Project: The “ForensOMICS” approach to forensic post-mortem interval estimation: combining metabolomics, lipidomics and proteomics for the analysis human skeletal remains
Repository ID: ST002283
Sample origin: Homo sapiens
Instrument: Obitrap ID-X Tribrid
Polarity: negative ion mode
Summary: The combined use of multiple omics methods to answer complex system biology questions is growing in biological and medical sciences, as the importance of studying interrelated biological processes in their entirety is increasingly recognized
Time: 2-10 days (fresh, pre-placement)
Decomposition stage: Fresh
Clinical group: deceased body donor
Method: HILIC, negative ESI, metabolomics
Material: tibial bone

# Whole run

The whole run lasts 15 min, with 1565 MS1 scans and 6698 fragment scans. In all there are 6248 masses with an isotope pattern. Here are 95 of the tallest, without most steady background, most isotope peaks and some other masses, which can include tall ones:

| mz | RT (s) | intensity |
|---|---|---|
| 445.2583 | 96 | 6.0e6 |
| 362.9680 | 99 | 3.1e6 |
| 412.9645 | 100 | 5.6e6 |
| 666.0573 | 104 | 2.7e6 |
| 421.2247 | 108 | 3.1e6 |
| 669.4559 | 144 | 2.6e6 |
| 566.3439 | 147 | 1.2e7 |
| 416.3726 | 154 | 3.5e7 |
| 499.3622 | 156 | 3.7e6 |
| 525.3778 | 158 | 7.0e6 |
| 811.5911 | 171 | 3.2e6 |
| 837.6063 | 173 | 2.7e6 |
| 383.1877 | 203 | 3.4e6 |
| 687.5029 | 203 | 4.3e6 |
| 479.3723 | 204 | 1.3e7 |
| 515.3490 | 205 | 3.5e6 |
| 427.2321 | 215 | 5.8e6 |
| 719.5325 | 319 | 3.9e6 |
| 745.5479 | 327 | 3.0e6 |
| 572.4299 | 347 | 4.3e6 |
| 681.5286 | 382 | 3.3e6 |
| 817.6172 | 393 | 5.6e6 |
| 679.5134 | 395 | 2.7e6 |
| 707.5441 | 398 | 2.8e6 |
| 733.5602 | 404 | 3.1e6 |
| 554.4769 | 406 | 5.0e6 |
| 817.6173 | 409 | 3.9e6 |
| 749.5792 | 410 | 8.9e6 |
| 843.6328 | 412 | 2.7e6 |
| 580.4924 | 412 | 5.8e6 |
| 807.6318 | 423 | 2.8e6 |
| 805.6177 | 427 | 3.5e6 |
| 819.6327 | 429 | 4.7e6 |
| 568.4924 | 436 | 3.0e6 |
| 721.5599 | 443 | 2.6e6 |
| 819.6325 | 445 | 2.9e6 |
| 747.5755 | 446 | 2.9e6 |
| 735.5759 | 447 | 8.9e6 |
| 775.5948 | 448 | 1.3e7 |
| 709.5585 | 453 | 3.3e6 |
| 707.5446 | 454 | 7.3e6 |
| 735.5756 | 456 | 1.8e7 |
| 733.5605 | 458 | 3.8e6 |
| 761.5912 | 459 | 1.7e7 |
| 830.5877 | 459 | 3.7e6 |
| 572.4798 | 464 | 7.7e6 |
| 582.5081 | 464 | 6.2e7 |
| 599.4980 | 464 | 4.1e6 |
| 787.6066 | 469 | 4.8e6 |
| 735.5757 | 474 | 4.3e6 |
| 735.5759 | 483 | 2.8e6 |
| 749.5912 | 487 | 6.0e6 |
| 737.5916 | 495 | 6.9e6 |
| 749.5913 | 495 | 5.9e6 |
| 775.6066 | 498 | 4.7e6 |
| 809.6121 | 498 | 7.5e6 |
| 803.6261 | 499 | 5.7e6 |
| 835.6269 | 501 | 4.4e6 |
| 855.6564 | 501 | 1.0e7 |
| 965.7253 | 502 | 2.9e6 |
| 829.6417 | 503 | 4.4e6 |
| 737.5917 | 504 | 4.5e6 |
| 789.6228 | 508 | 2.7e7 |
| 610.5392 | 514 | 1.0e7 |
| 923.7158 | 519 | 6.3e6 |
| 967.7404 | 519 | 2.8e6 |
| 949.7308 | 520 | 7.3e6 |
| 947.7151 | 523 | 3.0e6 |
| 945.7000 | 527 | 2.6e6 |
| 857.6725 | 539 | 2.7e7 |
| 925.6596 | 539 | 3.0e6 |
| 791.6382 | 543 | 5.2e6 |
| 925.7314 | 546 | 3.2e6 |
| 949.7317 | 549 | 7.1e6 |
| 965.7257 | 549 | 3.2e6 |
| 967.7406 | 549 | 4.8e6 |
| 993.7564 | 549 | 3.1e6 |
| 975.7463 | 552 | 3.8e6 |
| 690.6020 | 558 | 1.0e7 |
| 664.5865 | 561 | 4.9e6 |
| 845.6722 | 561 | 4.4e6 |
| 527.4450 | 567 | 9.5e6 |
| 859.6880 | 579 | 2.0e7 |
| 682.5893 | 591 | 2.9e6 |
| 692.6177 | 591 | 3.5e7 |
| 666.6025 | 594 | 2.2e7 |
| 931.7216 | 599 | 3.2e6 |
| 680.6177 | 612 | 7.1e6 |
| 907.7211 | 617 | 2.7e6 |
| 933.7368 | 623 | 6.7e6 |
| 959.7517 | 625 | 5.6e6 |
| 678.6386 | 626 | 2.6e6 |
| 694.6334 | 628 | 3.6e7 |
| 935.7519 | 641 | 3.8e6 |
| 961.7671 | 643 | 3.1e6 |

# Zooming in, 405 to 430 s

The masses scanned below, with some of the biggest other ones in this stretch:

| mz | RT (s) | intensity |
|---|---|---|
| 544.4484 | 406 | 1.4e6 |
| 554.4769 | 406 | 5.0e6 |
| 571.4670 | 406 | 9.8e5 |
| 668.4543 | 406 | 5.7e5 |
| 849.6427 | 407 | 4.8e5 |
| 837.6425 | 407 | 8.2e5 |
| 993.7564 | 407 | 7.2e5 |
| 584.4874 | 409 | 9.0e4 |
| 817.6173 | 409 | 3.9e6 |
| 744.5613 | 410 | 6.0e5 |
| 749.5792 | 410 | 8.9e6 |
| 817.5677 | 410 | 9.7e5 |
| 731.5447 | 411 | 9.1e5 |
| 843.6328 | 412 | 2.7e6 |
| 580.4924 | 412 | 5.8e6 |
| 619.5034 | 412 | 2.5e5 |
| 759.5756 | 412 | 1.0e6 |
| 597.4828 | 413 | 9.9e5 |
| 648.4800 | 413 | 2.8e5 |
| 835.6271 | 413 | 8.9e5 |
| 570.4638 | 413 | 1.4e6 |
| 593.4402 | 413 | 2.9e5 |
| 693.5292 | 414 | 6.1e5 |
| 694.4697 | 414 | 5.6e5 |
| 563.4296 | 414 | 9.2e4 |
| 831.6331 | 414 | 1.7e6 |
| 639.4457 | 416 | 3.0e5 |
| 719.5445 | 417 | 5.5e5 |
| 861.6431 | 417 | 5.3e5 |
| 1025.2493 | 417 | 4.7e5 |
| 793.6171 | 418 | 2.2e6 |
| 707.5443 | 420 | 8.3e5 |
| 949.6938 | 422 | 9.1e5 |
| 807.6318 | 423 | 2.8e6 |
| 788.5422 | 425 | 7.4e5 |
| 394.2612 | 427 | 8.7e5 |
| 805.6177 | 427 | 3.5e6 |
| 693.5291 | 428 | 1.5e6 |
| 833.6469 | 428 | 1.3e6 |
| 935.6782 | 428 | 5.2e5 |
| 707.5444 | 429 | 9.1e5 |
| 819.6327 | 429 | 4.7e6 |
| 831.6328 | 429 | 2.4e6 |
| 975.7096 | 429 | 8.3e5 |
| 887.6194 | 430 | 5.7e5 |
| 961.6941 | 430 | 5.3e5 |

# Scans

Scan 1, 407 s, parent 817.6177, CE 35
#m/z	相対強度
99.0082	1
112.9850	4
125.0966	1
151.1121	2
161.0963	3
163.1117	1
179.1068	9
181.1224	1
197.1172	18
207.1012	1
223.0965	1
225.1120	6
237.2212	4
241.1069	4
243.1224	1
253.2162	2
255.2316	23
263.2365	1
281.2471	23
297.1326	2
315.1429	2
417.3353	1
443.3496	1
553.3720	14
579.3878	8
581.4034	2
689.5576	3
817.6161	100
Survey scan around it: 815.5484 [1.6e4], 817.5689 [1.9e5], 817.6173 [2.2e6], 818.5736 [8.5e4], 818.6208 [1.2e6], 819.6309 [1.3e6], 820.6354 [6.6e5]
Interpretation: Tentative composition C49H85O9-.
Peak formulas, by exact mass: 99.0082: C4H3O3-; 151.1121: C10H15O-; 161.0963: C11H13O-; 179.1068: C11H15O2-; 197.1172: C11H17O3-; 207.1012: C12H15O3-; 223.0965: C12H15O4-; 225.1120: C12H17O4-; 237.2212: C16H29O-; 241.1069: C12H17O5-; 243.1224: C12H19O5-; 253.2162: C16H29O2-; 255.2316: C16H31O2-; 263.2365: C18H31O-; 281.2471: C18H33O2-; 297.1326: C15H21O6-; 315.1429: C15H23O7-; 417.3353: C27H45O3-; 553.3720: C31H53O8-; 579.3878: C33H55O8-; 581.4034: C33H57O8-; 817.6161: C49H85O9- (precursor)

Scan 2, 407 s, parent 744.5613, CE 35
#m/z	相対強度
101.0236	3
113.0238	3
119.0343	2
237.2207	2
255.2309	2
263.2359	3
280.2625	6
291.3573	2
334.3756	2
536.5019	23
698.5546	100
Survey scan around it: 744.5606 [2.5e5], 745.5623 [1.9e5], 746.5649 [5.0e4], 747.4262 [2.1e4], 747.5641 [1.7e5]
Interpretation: Composition C41H78NO10-; not identified further. Likely class: Sphingolipids.
Peak formulas, by exact mass: 280.2625: C18H34NO-; 536.5019: C34H66NO3-; 698.5546: C40H76NO8- loss of CH2O2

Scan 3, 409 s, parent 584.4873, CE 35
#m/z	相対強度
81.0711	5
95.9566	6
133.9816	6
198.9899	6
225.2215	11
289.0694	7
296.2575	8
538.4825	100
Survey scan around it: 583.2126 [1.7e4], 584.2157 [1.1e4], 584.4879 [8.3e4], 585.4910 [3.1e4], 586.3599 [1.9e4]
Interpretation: Composition C34H66NO6-; not identified further.
Peak formulas, by exact mass: 81.0711: C6H9-; 225.2215: C15H29O-; 296.2575: C18H34NO2-; 538.4825: C33H64NO4- loss of CH2O2

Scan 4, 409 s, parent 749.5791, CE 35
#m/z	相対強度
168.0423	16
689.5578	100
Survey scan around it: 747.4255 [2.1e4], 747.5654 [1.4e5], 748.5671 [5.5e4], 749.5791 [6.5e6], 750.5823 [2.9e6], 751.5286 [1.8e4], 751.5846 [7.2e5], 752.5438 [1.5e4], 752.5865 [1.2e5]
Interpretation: Likely the lipid SM 34:0;O2 (C39H81N2O6P, [M+HCOO]-).
Peak formulas, by exact mass: 168.0423: C4H11NO4P-; 689.5578: C38H78N2O6P- loss of C2H4O2

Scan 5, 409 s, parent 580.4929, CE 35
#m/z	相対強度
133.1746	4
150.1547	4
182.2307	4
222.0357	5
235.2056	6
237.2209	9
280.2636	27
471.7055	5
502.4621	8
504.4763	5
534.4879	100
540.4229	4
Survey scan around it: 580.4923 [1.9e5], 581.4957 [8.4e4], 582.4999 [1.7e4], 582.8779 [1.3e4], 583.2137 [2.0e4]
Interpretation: Composition C35H66NO5-; not identified further.
Peak formulas, by exact mass: 235.2056: C16H27O-; 237.2209: C16H29O-; 280.2636: C18H34NO-; 504.4763: C33H62NO2- loss of C2H4O3; 534.4879: C34H64NO3- loss of CH2O2

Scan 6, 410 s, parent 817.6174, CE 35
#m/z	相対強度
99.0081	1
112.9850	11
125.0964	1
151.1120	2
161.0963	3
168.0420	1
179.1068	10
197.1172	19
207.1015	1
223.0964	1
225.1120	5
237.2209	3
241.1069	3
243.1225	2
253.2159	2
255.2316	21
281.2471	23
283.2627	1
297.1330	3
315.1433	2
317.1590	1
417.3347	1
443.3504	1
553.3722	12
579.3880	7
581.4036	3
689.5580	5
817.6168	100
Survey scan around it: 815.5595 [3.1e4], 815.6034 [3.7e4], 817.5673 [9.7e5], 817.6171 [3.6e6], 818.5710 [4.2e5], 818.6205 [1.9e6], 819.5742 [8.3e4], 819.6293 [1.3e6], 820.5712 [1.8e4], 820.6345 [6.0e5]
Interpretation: Tentative composition C49H85O9-.
Peak formulas, by exact mass: 99.0081: C4H3O3-; 151.1120: C10H15O-; 161.0963: C11H13O-; 179.1068: C11H15O2-; 197.1172: C11H17O3-; 207.1015: C12H15O3-; 223.0964: C12H15O4-; 225.1120: C12H17O4-; 237.2209: C16H29O-; 241.1069: C12H17O5-; 243.1225: C12H19O5-; 253.2159: C16H29O2-; 255.2316: C16H31O2-; 281.2471: C18H33O2-; 283.2627: C18H35O2-; 297.1330: C15H21O6-; 315.1433: C15H23O7-; 417.3347: C27H45O3-; 553.3722: C31H53O8-; 579.3880: C33H55O8-; 581.4036: C33H57O8-; 817.6168: C49H85O9- (precursor)

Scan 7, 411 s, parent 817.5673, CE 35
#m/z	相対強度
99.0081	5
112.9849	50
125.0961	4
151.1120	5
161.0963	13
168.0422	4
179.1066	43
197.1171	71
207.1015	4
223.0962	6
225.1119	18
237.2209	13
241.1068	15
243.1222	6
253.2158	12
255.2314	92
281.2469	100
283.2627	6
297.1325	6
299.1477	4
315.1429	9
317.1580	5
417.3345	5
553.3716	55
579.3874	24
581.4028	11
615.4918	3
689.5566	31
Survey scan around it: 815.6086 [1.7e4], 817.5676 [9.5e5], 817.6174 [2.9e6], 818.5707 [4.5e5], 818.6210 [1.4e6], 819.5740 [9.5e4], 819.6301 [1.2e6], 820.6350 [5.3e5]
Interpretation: Appears at about the same time as scan 4, and together they fit one molecule, C39H81N2O6P, as [M+HCOO]- there and [M+HCOO+HCOONa]- here. So this ion is probably C41H83N2NaO10P-.
Peak formulas, by exact mass: 112.9849: C2H2NaO4-; 151.1120: C10H15O-; 161.0963: C11H13O-; 179.1066: C11H15O2-; 237.2209: C16H29O-; 253.2158: C16H29O2-; 255.2314: C16H31O2-; 281.2469: C18H33O2-; 283.2627: C18H35O2-; 299.1477: C15H23O6-; 317.1580: C15H25O7-; 553.3716: C28H55N2NaO5P-; 581.4028: C30H59N2NaO5P-; 689.5566: C38H78N2O6P- loss of C3H5NaO4

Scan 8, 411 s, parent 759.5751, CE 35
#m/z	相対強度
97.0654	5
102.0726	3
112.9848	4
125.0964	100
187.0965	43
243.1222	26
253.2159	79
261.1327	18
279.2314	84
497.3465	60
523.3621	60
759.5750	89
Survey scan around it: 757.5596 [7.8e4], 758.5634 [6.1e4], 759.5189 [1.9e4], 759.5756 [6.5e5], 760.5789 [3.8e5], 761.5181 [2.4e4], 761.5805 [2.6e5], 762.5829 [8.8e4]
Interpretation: Tentative composition C46H79O8-.
Peak formulas, by exact mass: 97.0654: C6H9O-; 125.0964: C8H13O-; 187.0965: C9H15O4-; 243.1222: C12H19O5-; 253.2159: C16H29O2-; 261.1327: C12H21O6-; 279.2314: C18H31O2-; 497.3465: C28H49O7-; 523.3621: C30H51O7-; 759.5750: C46H79O8- (precursor)

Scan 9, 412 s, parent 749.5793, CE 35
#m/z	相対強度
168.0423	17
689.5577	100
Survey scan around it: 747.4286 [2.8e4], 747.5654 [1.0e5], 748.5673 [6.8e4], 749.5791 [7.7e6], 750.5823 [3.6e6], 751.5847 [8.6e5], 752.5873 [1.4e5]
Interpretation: Likely the lipid SM 34:0;O2 (C39H81N2O6P, [M+HCOO]-).
Peak formulas, by exact mass: 168.0423: C4H11NO4P-; 689.5577: C38H78N2O6P- loss of C2H4O2

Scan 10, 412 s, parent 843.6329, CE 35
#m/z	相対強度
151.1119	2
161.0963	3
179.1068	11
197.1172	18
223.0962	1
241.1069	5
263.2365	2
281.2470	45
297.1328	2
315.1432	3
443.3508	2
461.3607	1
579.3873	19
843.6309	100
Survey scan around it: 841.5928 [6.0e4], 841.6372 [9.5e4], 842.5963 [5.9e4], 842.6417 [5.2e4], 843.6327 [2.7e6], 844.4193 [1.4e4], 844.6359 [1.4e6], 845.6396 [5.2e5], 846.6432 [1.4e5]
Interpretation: Tentative composition C51H87O9-.
Peak formulas, by exact mass: 161.0963: C11H13O-; 179.1068: C11H15O2-; 197.1172: C11H17O3-; 241.1069: C12H17O5-; 263.2365: C18H31O-; 281.2470: C18H33O2-; 297.1328: C15H21O6-; 315.1432: C15H23O7-; 579.3873: C33H55O8-; 843.6309: C51H87O9- (precursor)

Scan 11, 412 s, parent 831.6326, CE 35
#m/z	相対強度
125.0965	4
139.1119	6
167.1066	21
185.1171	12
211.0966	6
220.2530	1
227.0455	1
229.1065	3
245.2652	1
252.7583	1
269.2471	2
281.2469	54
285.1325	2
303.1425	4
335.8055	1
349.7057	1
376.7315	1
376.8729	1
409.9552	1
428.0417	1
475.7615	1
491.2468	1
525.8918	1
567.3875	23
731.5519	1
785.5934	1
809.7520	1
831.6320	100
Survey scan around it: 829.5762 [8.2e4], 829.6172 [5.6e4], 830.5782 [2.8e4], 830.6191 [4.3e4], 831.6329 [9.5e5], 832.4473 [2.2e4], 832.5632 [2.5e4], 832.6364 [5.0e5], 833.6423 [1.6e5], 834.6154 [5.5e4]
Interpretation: Tentative composition C50H87O9-.
Peak formulas, by exact mass: 125.0965: C8H13O-; 139.1119: C9H15O-; 167.1066: C10H15O2-; 185.1171: C10H17O3-; 211.0966: C11H15O4-; 229.1065: C11H17O5-; 281.2469: C18H33O2-; 303.1425: C14H23O7-; 567.3875: C32H55O8-; 831.6320: C50H87O9- (precursor)

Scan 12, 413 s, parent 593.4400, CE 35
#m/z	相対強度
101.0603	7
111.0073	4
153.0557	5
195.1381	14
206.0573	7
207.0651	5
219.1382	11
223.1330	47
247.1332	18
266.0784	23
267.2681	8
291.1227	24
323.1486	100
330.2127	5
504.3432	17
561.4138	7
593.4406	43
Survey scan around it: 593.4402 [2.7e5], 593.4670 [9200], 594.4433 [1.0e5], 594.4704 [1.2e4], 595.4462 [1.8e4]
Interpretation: C35H61O7-; most likely C35H62O7 as [M-H]-. No structure assigned.
Peak formulas, by exact mass: 101.0603: C5H9O2-; 111.0073: C5H3O3-; 153.0557: C8H9O3-; 195.1381: C12H19O2-; 207.0651: C11H11O4-; 219.1382: C14H19O2-; 223.1330: C13H19O3-; 247.1332: C15H19O3-; 266.0784: C13H14O6-•; 267.2681: C18H35O-; 291.1227: C16H19O5-; 323.1486: C17H23O6-; 504.3432: C30H48O6-•; 561.4138: C34H57O6- loss of CH4O; 593.4406: C35H61O7- (precursor)

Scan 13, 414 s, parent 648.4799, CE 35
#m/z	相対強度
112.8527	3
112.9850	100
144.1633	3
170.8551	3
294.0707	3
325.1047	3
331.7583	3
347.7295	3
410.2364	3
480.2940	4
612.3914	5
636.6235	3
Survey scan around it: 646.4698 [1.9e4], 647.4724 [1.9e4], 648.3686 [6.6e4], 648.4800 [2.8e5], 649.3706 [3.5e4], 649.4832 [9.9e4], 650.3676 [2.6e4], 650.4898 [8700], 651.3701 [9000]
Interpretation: Appears at about the same time as scan 5, and the two masses fit one molecule, C34H65NO3, as [M+HCOO]- there and [M+HCOO+HCOONa]- here. The ion is then C36H67NNaO7-.
Peak formulas, by exact mass: 112.9850: C2H2NaO4-

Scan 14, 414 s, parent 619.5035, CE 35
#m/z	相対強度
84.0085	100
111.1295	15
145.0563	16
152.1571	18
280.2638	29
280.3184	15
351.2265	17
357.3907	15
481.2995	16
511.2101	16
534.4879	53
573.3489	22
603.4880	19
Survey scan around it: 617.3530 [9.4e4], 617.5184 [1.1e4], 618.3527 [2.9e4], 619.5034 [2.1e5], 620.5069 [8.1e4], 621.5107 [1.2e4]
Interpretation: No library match. Tentative formulas, best first: C37H67N2O5- 0.65. If C37H67N2O5-: fragments: 534.4879 C34H64NO3-, 351.2265 C19H31N2O4-, 280.2638 C18H34NO-, 84.0085 C3H2NO2-.

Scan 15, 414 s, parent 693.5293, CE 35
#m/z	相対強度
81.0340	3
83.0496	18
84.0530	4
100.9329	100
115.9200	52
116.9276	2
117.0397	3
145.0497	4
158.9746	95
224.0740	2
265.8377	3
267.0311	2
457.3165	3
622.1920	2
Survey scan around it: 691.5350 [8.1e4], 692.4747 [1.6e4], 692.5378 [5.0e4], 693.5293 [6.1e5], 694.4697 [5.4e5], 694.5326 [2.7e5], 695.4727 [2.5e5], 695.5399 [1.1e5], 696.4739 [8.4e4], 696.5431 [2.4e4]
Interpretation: Reads as inorganic or metal-containing ion.

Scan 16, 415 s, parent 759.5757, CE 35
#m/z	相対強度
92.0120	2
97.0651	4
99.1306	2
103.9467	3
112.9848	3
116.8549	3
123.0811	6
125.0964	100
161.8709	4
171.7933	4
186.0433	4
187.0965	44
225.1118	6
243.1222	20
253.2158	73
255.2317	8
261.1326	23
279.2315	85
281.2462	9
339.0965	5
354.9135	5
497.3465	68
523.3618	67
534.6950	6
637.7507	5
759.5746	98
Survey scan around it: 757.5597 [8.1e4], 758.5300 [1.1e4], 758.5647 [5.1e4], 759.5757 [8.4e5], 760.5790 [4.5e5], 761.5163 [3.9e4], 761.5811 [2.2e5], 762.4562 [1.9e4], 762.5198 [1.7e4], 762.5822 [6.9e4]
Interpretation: Tentative composition C46H79O8-.
Peak formulas, by exact mass: 123.0811: C8H11O-; 125.0964: C8H13O-; 187.0965: C9H15O4-; 225.1118: C12H17O4-; 243.1222: C12H19O5-; 253.2158: C16H29O2-; 255.2317: C16H31O2-; 261.1326: C12H21O6-; 279.2315: C18H31O2-; 281.2462: C18H33O2-; 497.3465: C28H49O7-; 523.3618: C30H51O7-; 759.5746: C46H79O8- (precursor)

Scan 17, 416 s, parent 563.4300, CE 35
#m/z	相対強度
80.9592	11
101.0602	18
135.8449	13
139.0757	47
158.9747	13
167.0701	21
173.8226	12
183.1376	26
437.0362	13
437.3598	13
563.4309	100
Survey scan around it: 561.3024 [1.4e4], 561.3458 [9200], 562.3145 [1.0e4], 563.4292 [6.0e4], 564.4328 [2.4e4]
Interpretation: Tentative composition C34H59O6-.
Peak formulas, by exact mass: 101.0602: C5H9O2-; 139.0757: C8H11O2-; 167.0701: C9H11O3-; 183.1376: C11H19O2-; 563.4309: C34H59O6- (precursor)
Chance of each structure for C34H60O6 [M-H]-: C=C(CCCCCCCC)C(=O)OC1CC(O)C(CCC(O)CCCCC)C1CC=CCCCC(=O)OC(C)C 15%; C=C(CCCCCCCC)C(=O)OC1CC(O)C(CC=CCCCC(=O)OC(C)C)C1CCC(O)CCCCC 6%; C=CC(CCCCCCC)C(=O)OC1CC(O)C(CCC(O)CCCCC)C1CC=CCCCC(=O)OC(C)C 6%; C=CC(CCCCCCC)C(=O)OC1CC(O)C(CC=CCCCC(=O)OC(C)C)C1CCC(O)CCCCC 5%; none of these 68%

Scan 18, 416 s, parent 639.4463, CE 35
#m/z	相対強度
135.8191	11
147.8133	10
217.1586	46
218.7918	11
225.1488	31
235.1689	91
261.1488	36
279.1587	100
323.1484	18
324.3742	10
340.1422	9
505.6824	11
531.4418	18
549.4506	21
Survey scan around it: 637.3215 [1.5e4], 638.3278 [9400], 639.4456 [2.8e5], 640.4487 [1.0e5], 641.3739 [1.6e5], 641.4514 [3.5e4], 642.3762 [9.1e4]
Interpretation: Tentative composition C36H63O9-.
Peak formulas, by exact mass: 217.1586: C15H21O-; 225.1488: C13H21O3-; 235.1689: C15H23O2-; 261.1488: C16H21O3-; 279.1587: C16H23O4-; 323.1484: C17H23O6-; 549.4506: C34H61O5- loss of C2H2O4

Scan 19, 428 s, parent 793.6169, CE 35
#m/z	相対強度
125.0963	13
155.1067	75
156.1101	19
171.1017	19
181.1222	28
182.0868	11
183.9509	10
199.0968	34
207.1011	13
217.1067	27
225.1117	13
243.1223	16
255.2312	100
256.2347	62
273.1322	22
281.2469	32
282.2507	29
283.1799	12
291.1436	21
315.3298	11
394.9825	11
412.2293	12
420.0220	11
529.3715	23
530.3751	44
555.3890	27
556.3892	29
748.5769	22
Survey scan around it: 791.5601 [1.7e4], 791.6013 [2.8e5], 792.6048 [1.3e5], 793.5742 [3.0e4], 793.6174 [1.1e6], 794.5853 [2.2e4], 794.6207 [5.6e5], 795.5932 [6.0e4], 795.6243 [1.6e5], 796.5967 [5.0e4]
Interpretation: Tentative composition C47H85O9-.
Peak formulas, by exact mass: 125.0963: C8H13O-; 155.1067: C9H15O2-; 171.1017: C9H15O3-; 181.1222: C11H17O2-; 199.0968: C10H15O4-; 207.1011: C12H15O3-; 217.1067: C10H17O5-; 225.1117: C12H17O4-; 243.1223: C12H19O5-; 255.2312: C16H31O2-; 273.1322: C13H21O6-; 281.2469: C18H33O2-; 291.1436: C13H23O7-; 529.3715: C29H53O8-; 555.3890: C31H55O8-

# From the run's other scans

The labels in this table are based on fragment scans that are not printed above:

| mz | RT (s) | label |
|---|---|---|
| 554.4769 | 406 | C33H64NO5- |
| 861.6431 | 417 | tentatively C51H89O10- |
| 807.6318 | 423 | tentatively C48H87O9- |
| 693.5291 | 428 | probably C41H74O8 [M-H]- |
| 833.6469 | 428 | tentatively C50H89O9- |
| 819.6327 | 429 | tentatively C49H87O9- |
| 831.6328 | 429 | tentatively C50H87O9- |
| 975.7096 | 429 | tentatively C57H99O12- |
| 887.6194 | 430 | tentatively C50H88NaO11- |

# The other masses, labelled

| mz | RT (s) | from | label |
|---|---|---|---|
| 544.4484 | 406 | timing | probably [M+Cl]- of the molecule that gives 554.4769 (C32H63NO3) |
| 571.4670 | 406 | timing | probably [M+NO3]- of the molecule that gives 554.4769 (C32H63NO3) |
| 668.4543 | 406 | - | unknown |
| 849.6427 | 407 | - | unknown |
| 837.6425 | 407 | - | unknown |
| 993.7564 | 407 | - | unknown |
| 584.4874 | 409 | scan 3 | C34H66NO6- |
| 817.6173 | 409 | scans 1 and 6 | tentatively C49H85O9- |
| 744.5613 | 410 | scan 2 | C41H78NO10- |
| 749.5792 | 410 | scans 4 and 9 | likely SM 34:0;O2, C39H81N2O6P [M+HCOO]- |
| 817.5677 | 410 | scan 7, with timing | probably [M+HCOO+HCOONa]- of the molecule that gives 749.5792 (likely SM 34:0;O2) |
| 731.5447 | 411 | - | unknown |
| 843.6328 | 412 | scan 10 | tentatively C51H87O9- |
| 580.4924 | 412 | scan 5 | C35H66NO5-, which with 570.4638, 597.4828 and 648.4800 fits [M+HCOO]- of C34H65NO3 |
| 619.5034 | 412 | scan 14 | unknown |
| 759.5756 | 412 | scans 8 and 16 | tentatively C46H79O8- |
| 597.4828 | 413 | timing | probably [M+NO3]- of the molecule that gives 580.4924 (C34H65NO3) |
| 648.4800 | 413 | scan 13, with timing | probably [M+HCOO+HCOONa]- of the molecule that gives 580.4924 (C34H65NO3) |
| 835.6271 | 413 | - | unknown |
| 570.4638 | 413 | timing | probably [M+Cl]- of the molecule that gives 580.4924 (C34H65NO3) |
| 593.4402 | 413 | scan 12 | probably C35H62O7 [M-H]- |
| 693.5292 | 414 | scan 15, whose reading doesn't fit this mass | unknown |
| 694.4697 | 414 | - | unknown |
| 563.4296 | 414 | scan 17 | tentatively C34H59O6- |
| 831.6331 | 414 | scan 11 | tentatively C50H87O9- |
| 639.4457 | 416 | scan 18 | tentatively C36H63O9- |
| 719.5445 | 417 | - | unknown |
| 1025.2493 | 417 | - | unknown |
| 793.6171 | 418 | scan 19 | tentatively C47H85O9- |
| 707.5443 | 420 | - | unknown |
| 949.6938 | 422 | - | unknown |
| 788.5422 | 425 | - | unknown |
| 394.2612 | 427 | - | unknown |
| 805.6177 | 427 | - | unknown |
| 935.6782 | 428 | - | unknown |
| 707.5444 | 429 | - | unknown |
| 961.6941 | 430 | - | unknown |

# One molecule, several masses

- At 406 s, 3 masses probably come from one molecule, C32H63NO3: 554.4769 [M+HCOO]-, 544.4484 [M+Cl]- and 571.4670 [M+NO3]-.
- At 410 s, 2 masses probably come from one molecule, likely SM 34:0;O2 (C39H81N2O6P): 749.5792 [M+HCOO]- and 817.5677 [M+HCOO+HCOONa]-.
- At 412 s, 4 masses probably come from one molecule, C34H65NO3: 580.4924 [M+HCOO]-, 570.4638 [M+Cl]-, 597.4828 [M+NO3]- and 648.4800 [M+HCOO+HCOONa]-.